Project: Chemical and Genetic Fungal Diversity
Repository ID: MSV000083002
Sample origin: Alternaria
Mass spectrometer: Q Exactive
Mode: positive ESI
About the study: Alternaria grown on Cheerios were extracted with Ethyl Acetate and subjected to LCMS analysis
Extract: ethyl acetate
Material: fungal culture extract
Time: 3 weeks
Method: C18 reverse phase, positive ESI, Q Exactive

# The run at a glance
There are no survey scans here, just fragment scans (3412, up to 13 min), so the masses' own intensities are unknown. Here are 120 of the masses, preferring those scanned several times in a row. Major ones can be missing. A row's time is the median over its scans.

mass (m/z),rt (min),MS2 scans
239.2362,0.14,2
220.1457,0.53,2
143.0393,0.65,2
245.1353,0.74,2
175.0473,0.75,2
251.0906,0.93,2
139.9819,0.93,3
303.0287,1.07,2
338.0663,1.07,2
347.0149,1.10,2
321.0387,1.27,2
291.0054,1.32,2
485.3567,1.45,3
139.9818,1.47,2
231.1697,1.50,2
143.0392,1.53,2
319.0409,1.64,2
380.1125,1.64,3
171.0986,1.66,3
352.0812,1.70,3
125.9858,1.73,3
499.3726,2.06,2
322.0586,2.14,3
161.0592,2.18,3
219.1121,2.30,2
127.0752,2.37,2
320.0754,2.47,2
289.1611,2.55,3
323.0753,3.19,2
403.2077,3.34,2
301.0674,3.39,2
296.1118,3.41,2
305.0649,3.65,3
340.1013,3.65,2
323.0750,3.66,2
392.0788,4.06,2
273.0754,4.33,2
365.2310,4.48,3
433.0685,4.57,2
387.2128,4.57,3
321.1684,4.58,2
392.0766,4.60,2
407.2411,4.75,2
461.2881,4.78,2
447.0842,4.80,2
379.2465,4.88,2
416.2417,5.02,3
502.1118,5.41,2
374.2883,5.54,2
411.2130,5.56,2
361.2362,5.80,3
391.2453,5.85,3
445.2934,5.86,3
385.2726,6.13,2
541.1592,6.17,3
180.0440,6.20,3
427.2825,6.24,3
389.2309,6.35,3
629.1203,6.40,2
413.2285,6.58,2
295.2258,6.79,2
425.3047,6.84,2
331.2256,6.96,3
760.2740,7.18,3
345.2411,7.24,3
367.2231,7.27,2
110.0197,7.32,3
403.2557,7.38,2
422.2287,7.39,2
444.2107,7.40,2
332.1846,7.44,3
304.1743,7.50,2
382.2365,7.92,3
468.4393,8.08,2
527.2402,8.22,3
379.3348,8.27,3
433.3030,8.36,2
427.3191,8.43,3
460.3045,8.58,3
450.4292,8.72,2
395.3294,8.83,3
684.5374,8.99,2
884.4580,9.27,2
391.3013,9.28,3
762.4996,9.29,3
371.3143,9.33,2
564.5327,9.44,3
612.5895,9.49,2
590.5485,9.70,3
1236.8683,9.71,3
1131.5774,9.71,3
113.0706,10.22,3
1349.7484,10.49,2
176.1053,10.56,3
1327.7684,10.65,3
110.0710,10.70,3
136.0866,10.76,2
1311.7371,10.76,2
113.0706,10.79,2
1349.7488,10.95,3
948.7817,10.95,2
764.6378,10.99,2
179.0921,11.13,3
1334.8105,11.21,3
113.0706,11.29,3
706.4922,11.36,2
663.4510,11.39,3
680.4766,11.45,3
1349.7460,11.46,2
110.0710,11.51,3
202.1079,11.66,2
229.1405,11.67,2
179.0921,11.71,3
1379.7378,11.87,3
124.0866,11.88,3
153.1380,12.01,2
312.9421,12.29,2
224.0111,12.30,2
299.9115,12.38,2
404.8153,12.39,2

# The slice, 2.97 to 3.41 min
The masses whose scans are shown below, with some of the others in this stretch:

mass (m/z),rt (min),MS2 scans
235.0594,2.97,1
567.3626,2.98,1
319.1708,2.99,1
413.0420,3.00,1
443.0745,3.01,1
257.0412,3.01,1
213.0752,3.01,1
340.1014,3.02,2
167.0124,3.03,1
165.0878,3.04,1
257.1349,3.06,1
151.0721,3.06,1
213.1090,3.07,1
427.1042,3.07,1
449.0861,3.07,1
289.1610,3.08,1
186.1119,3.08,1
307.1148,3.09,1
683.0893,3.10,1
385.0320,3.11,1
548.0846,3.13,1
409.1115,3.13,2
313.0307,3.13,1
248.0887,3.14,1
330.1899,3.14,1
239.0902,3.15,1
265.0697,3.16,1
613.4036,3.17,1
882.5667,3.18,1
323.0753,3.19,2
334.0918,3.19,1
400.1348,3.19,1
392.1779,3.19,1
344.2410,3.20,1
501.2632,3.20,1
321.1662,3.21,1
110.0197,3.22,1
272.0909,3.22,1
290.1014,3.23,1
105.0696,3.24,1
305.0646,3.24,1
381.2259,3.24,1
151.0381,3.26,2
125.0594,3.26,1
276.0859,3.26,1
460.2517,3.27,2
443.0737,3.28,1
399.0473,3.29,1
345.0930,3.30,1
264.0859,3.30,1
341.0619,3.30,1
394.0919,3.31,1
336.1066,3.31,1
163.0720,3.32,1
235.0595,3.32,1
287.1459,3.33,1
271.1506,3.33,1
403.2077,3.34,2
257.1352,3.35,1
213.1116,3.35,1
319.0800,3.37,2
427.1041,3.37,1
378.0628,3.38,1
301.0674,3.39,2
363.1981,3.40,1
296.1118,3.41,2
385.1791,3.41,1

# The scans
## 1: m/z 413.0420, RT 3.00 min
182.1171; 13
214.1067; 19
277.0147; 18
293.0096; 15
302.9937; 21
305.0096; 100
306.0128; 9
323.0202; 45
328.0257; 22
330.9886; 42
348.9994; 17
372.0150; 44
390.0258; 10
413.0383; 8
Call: Probably not a sample metabolite as such: iron adduct ion, FeC18H17N2O6+. Estimated probability 0.66.

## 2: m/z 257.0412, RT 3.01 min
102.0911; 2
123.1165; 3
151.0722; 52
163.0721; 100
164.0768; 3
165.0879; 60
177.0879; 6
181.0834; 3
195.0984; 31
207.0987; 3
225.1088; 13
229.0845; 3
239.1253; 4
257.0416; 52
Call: Composition C12H10NaO5+; not identified further. This ion alone may not settle the call. Much of the strong signal is not assigned to this ion.

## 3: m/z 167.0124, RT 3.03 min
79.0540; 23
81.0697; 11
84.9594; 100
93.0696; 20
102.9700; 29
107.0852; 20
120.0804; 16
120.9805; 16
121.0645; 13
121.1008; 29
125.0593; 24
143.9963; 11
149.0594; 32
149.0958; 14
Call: Likely inorganic or metal-containing ion. A better scan would help confirm this. Estimated probability 0.78.

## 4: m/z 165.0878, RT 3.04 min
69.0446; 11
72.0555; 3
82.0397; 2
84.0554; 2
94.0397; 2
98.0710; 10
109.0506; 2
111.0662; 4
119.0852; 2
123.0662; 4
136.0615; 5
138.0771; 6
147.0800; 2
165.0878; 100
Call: Composition C6H9N6+; not identified further. Possibly formed in the source. Estimated probability 0.98.
Peaks:
m/z 69.0446 C3H5N2+ (C3H4N4 lost)
m/z 82.0397 C3H4N3+ (C3H5N3 lost)
m/z 84.0554 C3H6N3+ (C3H3N3 lost)
m/z 94.0397 C4H4N3+ (C2H5N3 lost)
m/z 98.0710 C4H8N3+ (C2HN3 lost)
m/z 109.0506 C4H5N4+ (C2H4N2 lost)
m/z 111.0662 C4H7N4+ (C2H2N2 lost)
m/z 123.0662 C5H7N4+ (CH2N2 lost)
m/z 136.0615 C5H6N5+ (CH3N lost)
m/z 138.0771 C5H8N5+ (HCN lost)
m/z 165.0878 precursor

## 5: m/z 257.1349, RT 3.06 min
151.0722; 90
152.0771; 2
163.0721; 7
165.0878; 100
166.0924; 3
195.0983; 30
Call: Ion formula probably C9H17N6O3+. Estimated probability 0.64.
Peaks:
m/z 163.0721 C6H7N6+
m/z 165.0878 C6H9N6+ (C3H8O3 lost)
m/z 195.0983 C7H11N6O+ (C2H6O2 lost)
Chance of each structure for C9H16N6O3 [M+H]+:
COCNc1nc(NCC=O)nc(NCOC)n1 11%
N-[4,6-bis(methoxymethylamino)-1,3,5-triazin-2-yl]acetamide, COCNc1nc(NCOC)nc(NC(C)=O)n1 5%
other 84%

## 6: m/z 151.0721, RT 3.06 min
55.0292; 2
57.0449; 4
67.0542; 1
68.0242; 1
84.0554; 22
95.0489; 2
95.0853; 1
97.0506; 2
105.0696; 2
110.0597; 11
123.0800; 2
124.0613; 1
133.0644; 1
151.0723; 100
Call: Small ions: 110.0597 C6H8NO+, 97.0506 C3H5N4+, 95.0489 C6H7O+, 84.0554 C3H6N3+, 68.0242 C2H2N3+, 67.0542 C5H7+, 57.0449 C2H5N2+. No confident formula. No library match.

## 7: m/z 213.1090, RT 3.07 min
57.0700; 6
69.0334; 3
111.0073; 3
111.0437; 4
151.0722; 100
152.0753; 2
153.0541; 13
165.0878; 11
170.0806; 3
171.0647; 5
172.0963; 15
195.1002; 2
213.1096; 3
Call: Small ions: 172.0963 C8H14NO3+, 153.0541 C8H9O3+, 57.0700 C4H9+. Formula candidates: C9H18NaO4+ 0.22. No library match.

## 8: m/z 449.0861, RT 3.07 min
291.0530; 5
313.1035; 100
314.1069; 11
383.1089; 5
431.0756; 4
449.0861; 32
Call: Tentatively Cyclosulfoxicurvularin, CC1CCCC2C(C(=O)c3c(O)cc(O)cc3CC(=O)O1)C(O)(C(=O)O)C[S+]2[O-] (C19H22O9S, [M+Na]+). Estimated probability 0.68.
Peaks:
m/z 291.0530 C11H15O7S+ (C8H7NaO2 lost)
m/z 313.1035 C16H18NaO5+ (C3H4O4S lost)
m/z 383.1089 C19H20NaO7+ (H2O2S lost)
m/z 449.0861 precursor
Chance of each structure for C19H22O9S [M+Na]+:
Cyclosulfoxicurvularin, CC1CCCC2C(C(=O)c3c(O)cc(O)cc3CC(=O)O1)C(O)(C(=O)O)C[S+]2[O-] 68%
CC1CCCC(S(=O)CC(=O)C(=O)O)CC(=O)c2c(O)cc(O)cc2CC(=O)O1 (in silico) 3%
other 29%

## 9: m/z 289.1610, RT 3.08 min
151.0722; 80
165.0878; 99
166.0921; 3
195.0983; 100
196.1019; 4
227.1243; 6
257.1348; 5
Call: Tentatively COCN(CO)c1nc(N)nc(N(COC)COC)n1 (C10H20N6O4, [M+H]+). Estimated probability 0.50. Likely class: Organooxygen compounds.
Peaks:
m/z 195.0983 C7H11N6O+
m/z 227.1243 C8H15N6O2+ (C2H6O2 lost)
m/z 257.1348 C9H17N6O3+ (CH4O lost)
Chance of each structure for C10H20N6O4 [M+H]+:
COCN(CO)c1nc(N)nc(N(COC)COC)n1 50%
COCNc1nc(NCOC)nc(N(CO)COC)n1 13%
other 37%

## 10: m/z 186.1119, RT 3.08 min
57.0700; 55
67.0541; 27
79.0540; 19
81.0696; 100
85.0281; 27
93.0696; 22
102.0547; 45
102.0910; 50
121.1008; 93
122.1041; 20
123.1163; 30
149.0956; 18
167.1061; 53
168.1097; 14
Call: C9H16NO3+; most likely C9H15NO3 as [M+H]+. No structure assigned. A better scan would help confirm this. Estimated probability 0.77.
Peaks:
m/z 57.0700 C4H9+ (C5H7NO3 lost)
m/z 67.0541 C5H7+ (C4H9NO3 lost)
m/z 79.0540 C6H7+ (C3H9NO3 lost)
m/z 81.0696 C6H9+ (C3H7NO3 lost)
m/z 85.0281 C4H5O2+ (C5H11NO lost)
m/z 93.0696 C7H9+ (C2H7NO3 lost)
m/z 102.0547 C4H8NO2+ (C5H8O lost)
m/z 102.0910 C5H12NO+ (C4H4O2 lost)
Chance of each structure for C9H15NO3 [M+H]+:
CC(=O)CC(=O)NC(=O)CC(C)C (in silico) 6%
2-methyl-N-(3-oxobutanoyl)butanamide, CCC(C)C(=O)NC(=O)CC(C)=O 5%
N-(3-oxobutanoyl)pentanamide, CCCCC(=O)NC(=O)CC(C)=O 4%
other 85%

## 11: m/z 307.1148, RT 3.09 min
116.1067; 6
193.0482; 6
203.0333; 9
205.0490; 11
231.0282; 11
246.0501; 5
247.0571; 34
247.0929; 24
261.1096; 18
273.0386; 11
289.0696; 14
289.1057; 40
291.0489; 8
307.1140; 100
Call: Composition C14H20NaO6+; not identified further. A better scan would help confirm this.

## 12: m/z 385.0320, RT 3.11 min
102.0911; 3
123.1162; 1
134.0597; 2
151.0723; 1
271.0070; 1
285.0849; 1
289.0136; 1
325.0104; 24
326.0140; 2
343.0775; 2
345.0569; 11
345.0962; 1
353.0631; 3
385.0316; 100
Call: Ion formula probably C14H16Cl2N2NaO5+. This ion alone may not settle the call. Estimated probability 0.73.
Peaks:
m/z 102.0911 C5H12NO+
m/z 123.1162 C9H15+
m/z 134.0597 C8H8NO+
m/z 151.0723 C7H12NaO2+
m/z 289.0136 C11H11Cl2N2O3+ (C3H5NaO2 lost)
m/z 325.0104 C12H12Cl2N2NaO3+ (C2H4O2 lost)
m/z 385.0316 precursor

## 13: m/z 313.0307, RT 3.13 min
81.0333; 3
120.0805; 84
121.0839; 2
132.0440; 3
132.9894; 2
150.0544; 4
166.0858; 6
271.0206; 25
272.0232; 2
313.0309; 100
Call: Neutral losses: C2H2O to 271.0206. Formula candidates: C12H13N2O4S2+ 0.36. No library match.

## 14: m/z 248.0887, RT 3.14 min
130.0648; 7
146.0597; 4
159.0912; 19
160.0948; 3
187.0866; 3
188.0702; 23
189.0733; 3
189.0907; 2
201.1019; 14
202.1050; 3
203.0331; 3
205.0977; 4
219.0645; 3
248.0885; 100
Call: Ion formula probably C11H15NNaO4+. A better scan would help confirm this.

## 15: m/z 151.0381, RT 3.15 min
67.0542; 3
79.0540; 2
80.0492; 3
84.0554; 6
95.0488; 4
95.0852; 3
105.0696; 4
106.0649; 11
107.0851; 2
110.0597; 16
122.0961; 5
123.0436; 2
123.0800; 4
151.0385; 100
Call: Ion formula probably C8H7O3+. A better scan would help confirm this.

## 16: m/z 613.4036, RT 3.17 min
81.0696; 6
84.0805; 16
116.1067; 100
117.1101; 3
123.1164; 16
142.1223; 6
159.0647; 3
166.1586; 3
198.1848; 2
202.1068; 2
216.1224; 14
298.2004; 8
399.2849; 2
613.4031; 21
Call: Ion formula probably C32H57N2O9+. Estimated probability 0.78.
Peaks:
m/z 81.0696 C6H9+
m/z 84.0805 C5H10N+
m/z 116.1067 C6H14NO+
m/z 123.1164 C9H15+
m/z 142.1223 C8H16NO+
m/z 216.1224 C10H18NO4+
m/z 298.2004 C16H28NO4+
m/z 613.4031 precursor

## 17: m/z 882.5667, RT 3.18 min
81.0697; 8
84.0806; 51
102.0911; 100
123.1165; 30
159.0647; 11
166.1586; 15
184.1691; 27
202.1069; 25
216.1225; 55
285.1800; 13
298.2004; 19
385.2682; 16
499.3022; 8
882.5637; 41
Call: Small ions: 166.1586 C11H20N+, 159.0647 C7H11O4+, 123.1165 C9H15+, 102.0911 C5H12NO+, 84.0806 C5H10N+, 81.0697 C6H9+. No confident formula. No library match.

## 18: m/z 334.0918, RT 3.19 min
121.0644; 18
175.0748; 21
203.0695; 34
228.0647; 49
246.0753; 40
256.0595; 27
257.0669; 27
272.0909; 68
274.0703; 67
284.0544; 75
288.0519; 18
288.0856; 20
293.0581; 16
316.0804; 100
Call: C16H16NO7+; most likely C16H15NO7 as [M+H]+. No structure assigned. Estimated probability 0.82.
Peaks:
m/z 121.0644 C8H9O+
m/z 175.0748 C11H11O2+ (C5H5NO5 lost)
m/z 203.0695 C12H11O3+ (C4H5NO4 lost)
m/z 228.0647 C13H10NO3+ (C3H6O4 lost)
m/z 246.0753 C13H12NO4+ (C3H4O3 lost)
m/z 256.0595 C14H10NO4+ (C2H6O3 lost)
m/z 257.0669 C14H11NO4+•
m/z 272.0909 C15H14NO4+ (CH2O3 lost)
m/z 274.0703 C14H12NO5+ (C2H4O2 lost)
m/z 284.0544 C15H10NO5+
m/z 288.0856 C15H14NO5+ (CH2O2 lost)
m/z 316.0804 C16H14NO6+ (H2O lost)

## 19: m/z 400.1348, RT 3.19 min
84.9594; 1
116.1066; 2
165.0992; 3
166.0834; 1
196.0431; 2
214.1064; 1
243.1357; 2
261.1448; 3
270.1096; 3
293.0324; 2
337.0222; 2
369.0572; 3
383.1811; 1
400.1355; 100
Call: Ion formula probably C19H23NNaO7+. This ion alone may not settle the call. Estimated probability 0.80.
Peaks:
m/z 116.1066 C6H14NO+
m/z 166.0834 C7H13NNaO2+
m/z 214.1064 C10H16NO4+ (C9H7NaO3 lost)
m/z 243.1357 C14H20NaO2+ (C5H3NO5 lost)
m/z 270.1096 C14H17NNaO3+ (C5H6O4 lost)
m/z 400.1355 precursor

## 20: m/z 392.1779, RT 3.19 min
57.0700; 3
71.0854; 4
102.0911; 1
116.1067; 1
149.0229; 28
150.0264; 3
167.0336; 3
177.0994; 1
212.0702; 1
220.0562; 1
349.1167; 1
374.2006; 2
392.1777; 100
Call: C17H27N3NaO6+; most likely C17H27N3O6 as [M+Na]+. No structure assigned. This ion alone may not settle the call. Estimated probability 0.84.
Peaks:
m/z 57.0700 C4H9+
m/z 71.0854 C5H11+
m/z 102.0911 C5H12NO+
m/z 149.0229 C8H5O3+
m/z 167.0336 C8H7O4+
m/z 392.1777 precursor

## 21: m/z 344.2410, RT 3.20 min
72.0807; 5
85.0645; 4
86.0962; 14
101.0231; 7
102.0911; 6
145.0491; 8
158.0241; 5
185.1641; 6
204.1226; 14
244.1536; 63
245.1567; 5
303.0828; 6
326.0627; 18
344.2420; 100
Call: C18H34NO5+; most likely C18H33NO5 as [M+H]+. No structure assigned. A better scan would help confirm this. Estimated probability 0.73.
Peaks:
m/z 72.0807 C4H10N+
m/z 85.0645 C5H9O+
m/z 86.0962 C5H12N+
m/z 101.0231 C4H5O3+
m/z 102.0911 C5H12NO+
m/z 145.0491 C6H9O4+ (C12H25NO lost)
m/z 204.1226 C9H18NO4+ (C9H16O lost)
m/z 244.1536 C12H22NO4+ (C6H12O lost)
m/z 344.2420 precursor

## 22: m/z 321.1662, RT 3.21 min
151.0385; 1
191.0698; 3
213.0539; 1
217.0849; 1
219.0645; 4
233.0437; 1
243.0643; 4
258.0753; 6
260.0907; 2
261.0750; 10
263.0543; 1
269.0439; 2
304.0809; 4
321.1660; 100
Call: Ion formula probably C16H26NaO5+. A better scan would help confirm this.

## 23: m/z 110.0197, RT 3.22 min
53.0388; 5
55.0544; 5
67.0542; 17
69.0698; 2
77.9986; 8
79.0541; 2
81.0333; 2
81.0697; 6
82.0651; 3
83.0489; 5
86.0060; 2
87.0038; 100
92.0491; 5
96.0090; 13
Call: No confident formula. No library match.

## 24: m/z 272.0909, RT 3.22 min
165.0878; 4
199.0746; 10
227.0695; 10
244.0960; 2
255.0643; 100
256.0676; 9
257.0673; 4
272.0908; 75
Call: Composition C15H14NO4+; not identified further. Estimated probability 1.00.
Peaks:
m/z 199.0746 C13H11O2+ (C2H3NO2 lost)
m/z 227.0695 C14H11O3+ (CH3NO lost)
m/z 255.0643 C15H11O4+ (NH3 lost)
m/z 272.0908 precursor

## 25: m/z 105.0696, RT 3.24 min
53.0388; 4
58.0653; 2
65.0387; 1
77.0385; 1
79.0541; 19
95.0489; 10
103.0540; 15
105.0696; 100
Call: Composition C8H9+; not identified further.

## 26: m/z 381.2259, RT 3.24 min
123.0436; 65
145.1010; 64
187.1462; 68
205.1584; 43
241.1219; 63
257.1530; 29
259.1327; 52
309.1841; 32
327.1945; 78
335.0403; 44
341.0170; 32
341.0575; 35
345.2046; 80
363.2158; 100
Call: Neutral losses: H2O to 363.2158, 2 H2O to 345.2046, 3 H2O to 327.1945. Formula candidates: C21H33O6+ 0.84. If right, neutral C21H32O6, [M+H]+. Under C21H33O6+: assigned product ions: 363.2158 C21H31O5+, 345.2046 C21H29O4+, 327.1945 C21H27O3+, 309.1841 C21H25O2+, 205.1584 C14H21O+, 145.1010 C11H13+, 123.0436 C7H7O2+. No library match.

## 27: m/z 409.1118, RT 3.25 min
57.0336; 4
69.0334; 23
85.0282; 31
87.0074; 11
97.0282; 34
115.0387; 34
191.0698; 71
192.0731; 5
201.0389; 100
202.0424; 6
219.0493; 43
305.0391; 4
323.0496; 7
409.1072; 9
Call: C19H21O10+; most likely C19H20O10 as [M+H]+. No structure assigned. Estimated probability 0.98.
Peaks:
m/z 69.0334 C4H5O+
m/z 85.0282 C4H5O2+
m/z 87.0074 C3H3O3+
m/z 97.0282 C5H5O2+
m/z 115.0387 C5H7O3+
m/z 191.0698 C11H11O3+
m/z 201.0389 C8H9O6+
m/z 219.0493 C8H11O7+ (C11H10O3 lost)
m/z 409.1072 precursor

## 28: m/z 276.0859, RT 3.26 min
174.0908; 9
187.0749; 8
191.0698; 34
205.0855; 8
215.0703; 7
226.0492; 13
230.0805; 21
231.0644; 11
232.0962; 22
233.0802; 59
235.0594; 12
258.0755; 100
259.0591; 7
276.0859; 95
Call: Composition C14H14NO5+; not identified further. Estimated probability 0.99.
Peaks:
m/z 174.0908 C11H12NO+ (C3H2O4 lost)
m/z 187.0749 C12H11O2+ (C2H3NO3 lost)
m/z 191.0698 C11H11O3+ (C3H3NO2 lost)
m/z 205.0855 C12H13O3+ (C2HNO2 lost)
m/z 215.0703 C13H11O3+ (CH3NO2 lost)
m/z 226.0492 C13H8NO3+
m/z 230.0805 C13H12NO3+ (CH2O2 lost)
m/z 231.0644 C13H11O4+ (CH3NO lost)
m/z 232.0962 C13H14NO3+ (CO2 lost)
m/z 233.0802 C13H13O4+ (HNCO lost)
m/z 235.0594 C12H11O5+ (C2H3N lost)
m/z 258.0755 C14H12NO4+ (H2O lost)
m/z 259.0591 C14H11O5+ (NH3 lost)
m/z 276.0859 precursor

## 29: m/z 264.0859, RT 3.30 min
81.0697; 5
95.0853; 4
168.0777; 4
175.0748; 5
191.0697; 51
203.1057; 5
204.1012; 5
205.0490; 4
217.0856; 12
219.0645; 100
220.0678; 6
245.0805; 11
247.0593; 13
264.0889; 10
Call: Ion formula probably C13H14NO5+. Estimated probability 0.76.
Peaks:
m/z 81.0697 C6H9+ (C7H5NO5 lost)
m/z 95.0853 C7H11+ (C6H3NO5 lost)
m/z 175.0748 C11H11O2+ (C2H3NO3 lost)
m/z 191.0697 C11H11O3+ (C2H3NO2 lost)
m/z 219.0645 C12H11O4+ (CH3NO lost)
m/z 247.0593 C13H11O5+ (NH3 lost)
m/z 264.0889 precursor

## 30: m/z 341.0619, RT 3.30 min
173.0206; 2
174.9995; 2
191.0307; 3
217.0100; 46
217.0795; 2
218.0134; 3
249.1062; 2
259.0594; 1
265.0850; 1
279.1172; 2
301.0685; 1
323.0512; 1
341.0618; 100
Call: Composition C16H14NaO7+; not identified further. Estimated probability 1.00.
Peaks:
m/z 173.0206 C8H6NaO3+ (C8H8O4 lost)
m/z 191.0307 C8H8NaO4+ (C8H6O3 lost)
m/z 217.0100 C9H6NaO5+ (C7H8O2 lost)
m/z 341.0618 precursor

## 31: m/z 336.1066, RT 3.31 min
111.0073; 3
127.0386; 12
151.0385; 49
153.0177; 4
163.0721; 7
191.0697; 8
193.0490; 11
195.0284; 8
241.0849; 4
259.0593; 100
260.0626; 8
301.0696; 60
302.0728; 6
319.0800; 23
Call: Tentatively SEK-4b, Cc1cc(O)cc2c1C(=O)CC(O)(Cc1cc(O)cc(=O)o1)O2 (C16H14O7, [M+NH4]+). Estimated probability 0.70. Likely class: Benzopyrans.
Peaks:
m/z 127.0386 C6H7O3+
m/z 151.0385 C8H7O3+ (C8H11NO4 lost)
m/z 153.0177 C7H5O4+ (C9H13NO3 lost)
m/z 191.0697 C11H11O3+ (C5H7NO4 lost)
m/z 193.0490 C10H9O4+ (C6H9NO3 lost)
m/z 195.0284 C9H7O5+ (C7H11NO2 lost)
m/z 259.0593 C14H11O5+ (C2H7NO2 lost)
m/z 301.0696 C16H13O6+ (H2O + NH3 lost)
m/z 319.0800 C16H15O7+ (NH3 lost)
Chance of each structure for C16H14O7 [M+NH4]+:
SEK-4b, Cc1cc(O)cc2c1C(=O)CC(O)(Cc1cc(O)cc(=O)o1)O2 70%
CC1(O)CC(=O)c2c(Cc3cc(O)cc(=O)o3)cc(O)cc2O1 4%
other 26%

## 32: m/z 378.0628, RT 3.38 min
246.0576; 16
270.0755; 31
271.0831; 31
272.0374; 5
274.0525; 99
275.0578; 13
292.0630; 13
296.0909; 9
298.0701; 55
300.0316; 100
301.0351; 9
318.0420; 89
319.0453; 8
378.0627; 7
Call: Ion formula probably C17H16NO7S+. Estimated probability 0.56.
Peaks:
m/z 246.0576 C13H12NO2S+ (C4H4O5 lost)
m/z 270.0755 C15H12NO4+ (C2H4O3S lost)
m/z 271.0831 C15H13NO4+•
m/z 272.0374 C14H10NO3S+ (C3H6O4 lost)
m/z 274.0525 C14H12NO3S+ (C3H4O4 lost)
m/z 292.0630 C14H14NO4S+ (C3H2O3 lost)
m/z 296.0909 C17H14NO4+ (H2O3S lost)
m/z 298.0701 C16H12NO5+ (CH4O2S lost)
m/z 300.0316 C15H10NO4S+ (C2H6O3 lost)
m/z 318.0420 C15H12NO5S+ (C2H4O2 lost)
m/z 378.0627 precursor

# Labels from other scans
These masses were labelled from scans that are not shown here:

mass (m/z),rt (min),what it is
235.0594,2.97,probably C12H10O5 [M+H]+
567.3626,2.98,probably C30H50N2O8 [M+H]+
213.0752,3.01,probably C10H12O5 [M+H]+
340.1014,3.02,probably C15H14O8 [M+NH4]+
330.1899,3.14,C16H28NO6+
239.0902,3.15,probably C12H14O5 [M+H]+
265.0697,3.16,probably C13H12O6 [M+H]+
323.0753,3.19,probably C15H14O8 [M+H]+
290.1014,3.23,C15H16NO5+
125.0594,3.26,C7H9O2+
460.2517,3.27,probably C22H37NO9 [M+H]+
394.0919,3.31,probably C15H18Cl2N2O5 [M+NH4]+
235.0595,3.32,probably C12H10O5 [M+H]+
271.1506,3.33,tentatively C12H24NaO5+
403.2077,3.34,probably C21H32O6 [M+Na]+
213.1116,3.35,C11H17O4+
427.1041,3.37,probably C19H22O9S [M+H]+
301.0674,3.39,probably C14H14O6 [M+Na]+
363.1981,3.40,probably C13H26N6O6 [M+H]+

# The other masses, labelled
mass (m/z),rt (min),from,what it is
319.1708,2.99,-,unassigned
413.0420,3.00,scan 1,probably an iron adduct ion
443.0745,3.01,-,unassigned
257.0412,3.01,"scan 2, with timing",probably [M+Na]+ of the molecule that gives 235.0594 (C12H10O5)
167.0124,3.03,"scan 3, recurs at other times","probably an inorganic or metal-containing ion (perhaps background, or a peak's tail)"
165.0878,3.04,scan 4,C6H9N6+
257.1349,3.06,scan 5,tentatively C9H17N6O3+
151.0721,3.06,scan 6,unassigned
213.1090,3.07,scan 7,unassigned
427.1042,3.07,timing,probably [M+H]+ of the molecule that gives 449.0861 (tentatively Cyclosulfoxicurvularin)
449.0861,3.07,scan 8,"tentatively Cyclosulfoxicurvularin, C19H22O9S [M+Na]+"
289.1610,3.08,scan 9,"tentatively COCN(CO)c1nc(N)nc(N(COC)COC)n1, C10H20N6O4 [M+H]+, usually a lab contaminant"
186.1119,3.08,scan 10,probably C9H15NO3 [M+H]+
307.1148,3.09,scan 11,probably C14H20NaO6+
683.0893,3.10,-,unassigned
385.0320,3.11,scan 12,tentatively C14H16Cl2N2NaO5+
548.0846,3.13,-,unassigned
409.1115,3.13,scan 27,probably C19H20O10 [M+H]+
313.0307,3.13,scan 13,unassigned
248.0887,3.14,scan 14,tentatively C11H15NNaO4+
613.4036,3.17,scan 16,tentatively C32H57N2O9+
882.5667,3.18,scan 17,unassigned
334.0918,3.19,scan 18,probably C16H15NO7 [M+H]+
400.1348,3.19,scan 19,tentatively C19H23NNaO7+
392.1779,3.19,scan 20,probably C17H27N3O6 [M+Na]+
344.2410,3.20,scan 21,probably C18H33NO5 [M+H]+
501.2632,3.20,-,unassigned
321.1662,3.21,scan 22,tentatively C16H26NaO5+
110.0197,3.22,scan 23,unassigned
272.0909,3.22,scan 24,C15H14NO4+
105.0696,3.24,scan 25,probably C8H9+
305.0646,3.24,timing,probably [M+H-H2O]+ of the molecule that gives 323.0753 (C15H14O8)
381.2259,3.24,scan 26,unassigned
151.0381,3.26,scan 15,tentatively C8H7O3+
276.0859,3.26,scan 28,C14H14NO5+
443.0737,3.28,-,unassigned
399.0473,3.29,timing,probably [M+Na]+ of the molecule that gives 394.0919 (C15H18Cl2N2O5)
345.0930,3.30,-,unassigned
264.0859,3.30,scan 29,tentatively C13H14NO5+
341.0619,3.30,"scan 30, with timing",probably [M+Na]+ of the molecule that gives 336.1066 (tentatively SEK-4b)
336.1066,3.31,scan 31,"tentatively SEK-4b, C16H14O7 [M+NH4]+"
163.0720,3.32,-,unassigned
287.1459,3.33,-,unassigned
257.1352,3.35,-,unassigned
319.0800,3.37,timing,probably [M+H]+ of the molecule that gives 336.1066 (tentatively SEK-4b)
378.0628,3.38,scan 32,tentatively C17H16NO7S+
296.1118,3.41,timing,probably [M+NH4]+ of the molecule that gives 301.0674 (C14H14O6)
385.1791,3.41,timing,probably [M+Na]+ of the molecule that gives 363.1981 (C13H26N6O6)

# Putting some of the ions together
- At 2.97 min, 2 masses probably come from one molecule, C12H10O5: 235.0594 [M+H]+ and 257.0412 [M+Na]+.
- At 3.07 min, 2 masses probably come from one molecule, tentatively Cyclosulfoxicurvularin (C19H22O9S): 449.0861 [M+Na]+ and 427.1042 [M+H]+.
- At 3.19 min, 2 masses probably come from one molecule, C15H14O8: 323.0753 [M+H]+ and 305.0646 [M+H-H2O]+.
- At 3.31 min, 2 masses probably come from one molecule, C15H18Cl2N2O5: 394.0919 [M+NH4]+ and 399.0473 [M+Na]+.
- At 3.31 min, 3 masses probably come from one molecule, tentatively SEK-4b (C16H14O7): 336.1066 [M+NH4]+, 319.0800 [M+H]+ and 341.0619 [M+Na]+.
- At 3.39 min, 2 masses probably come from one molecule, C14H14O6: 301.0674 [M+Na]+ and 296.1118 [M+NH4]+.
- At 3.40 min, 2 masses probably come from one molecule, C13H26N6O6: 363.1981 [M+H]+ and 385.1791 [M+Na]+.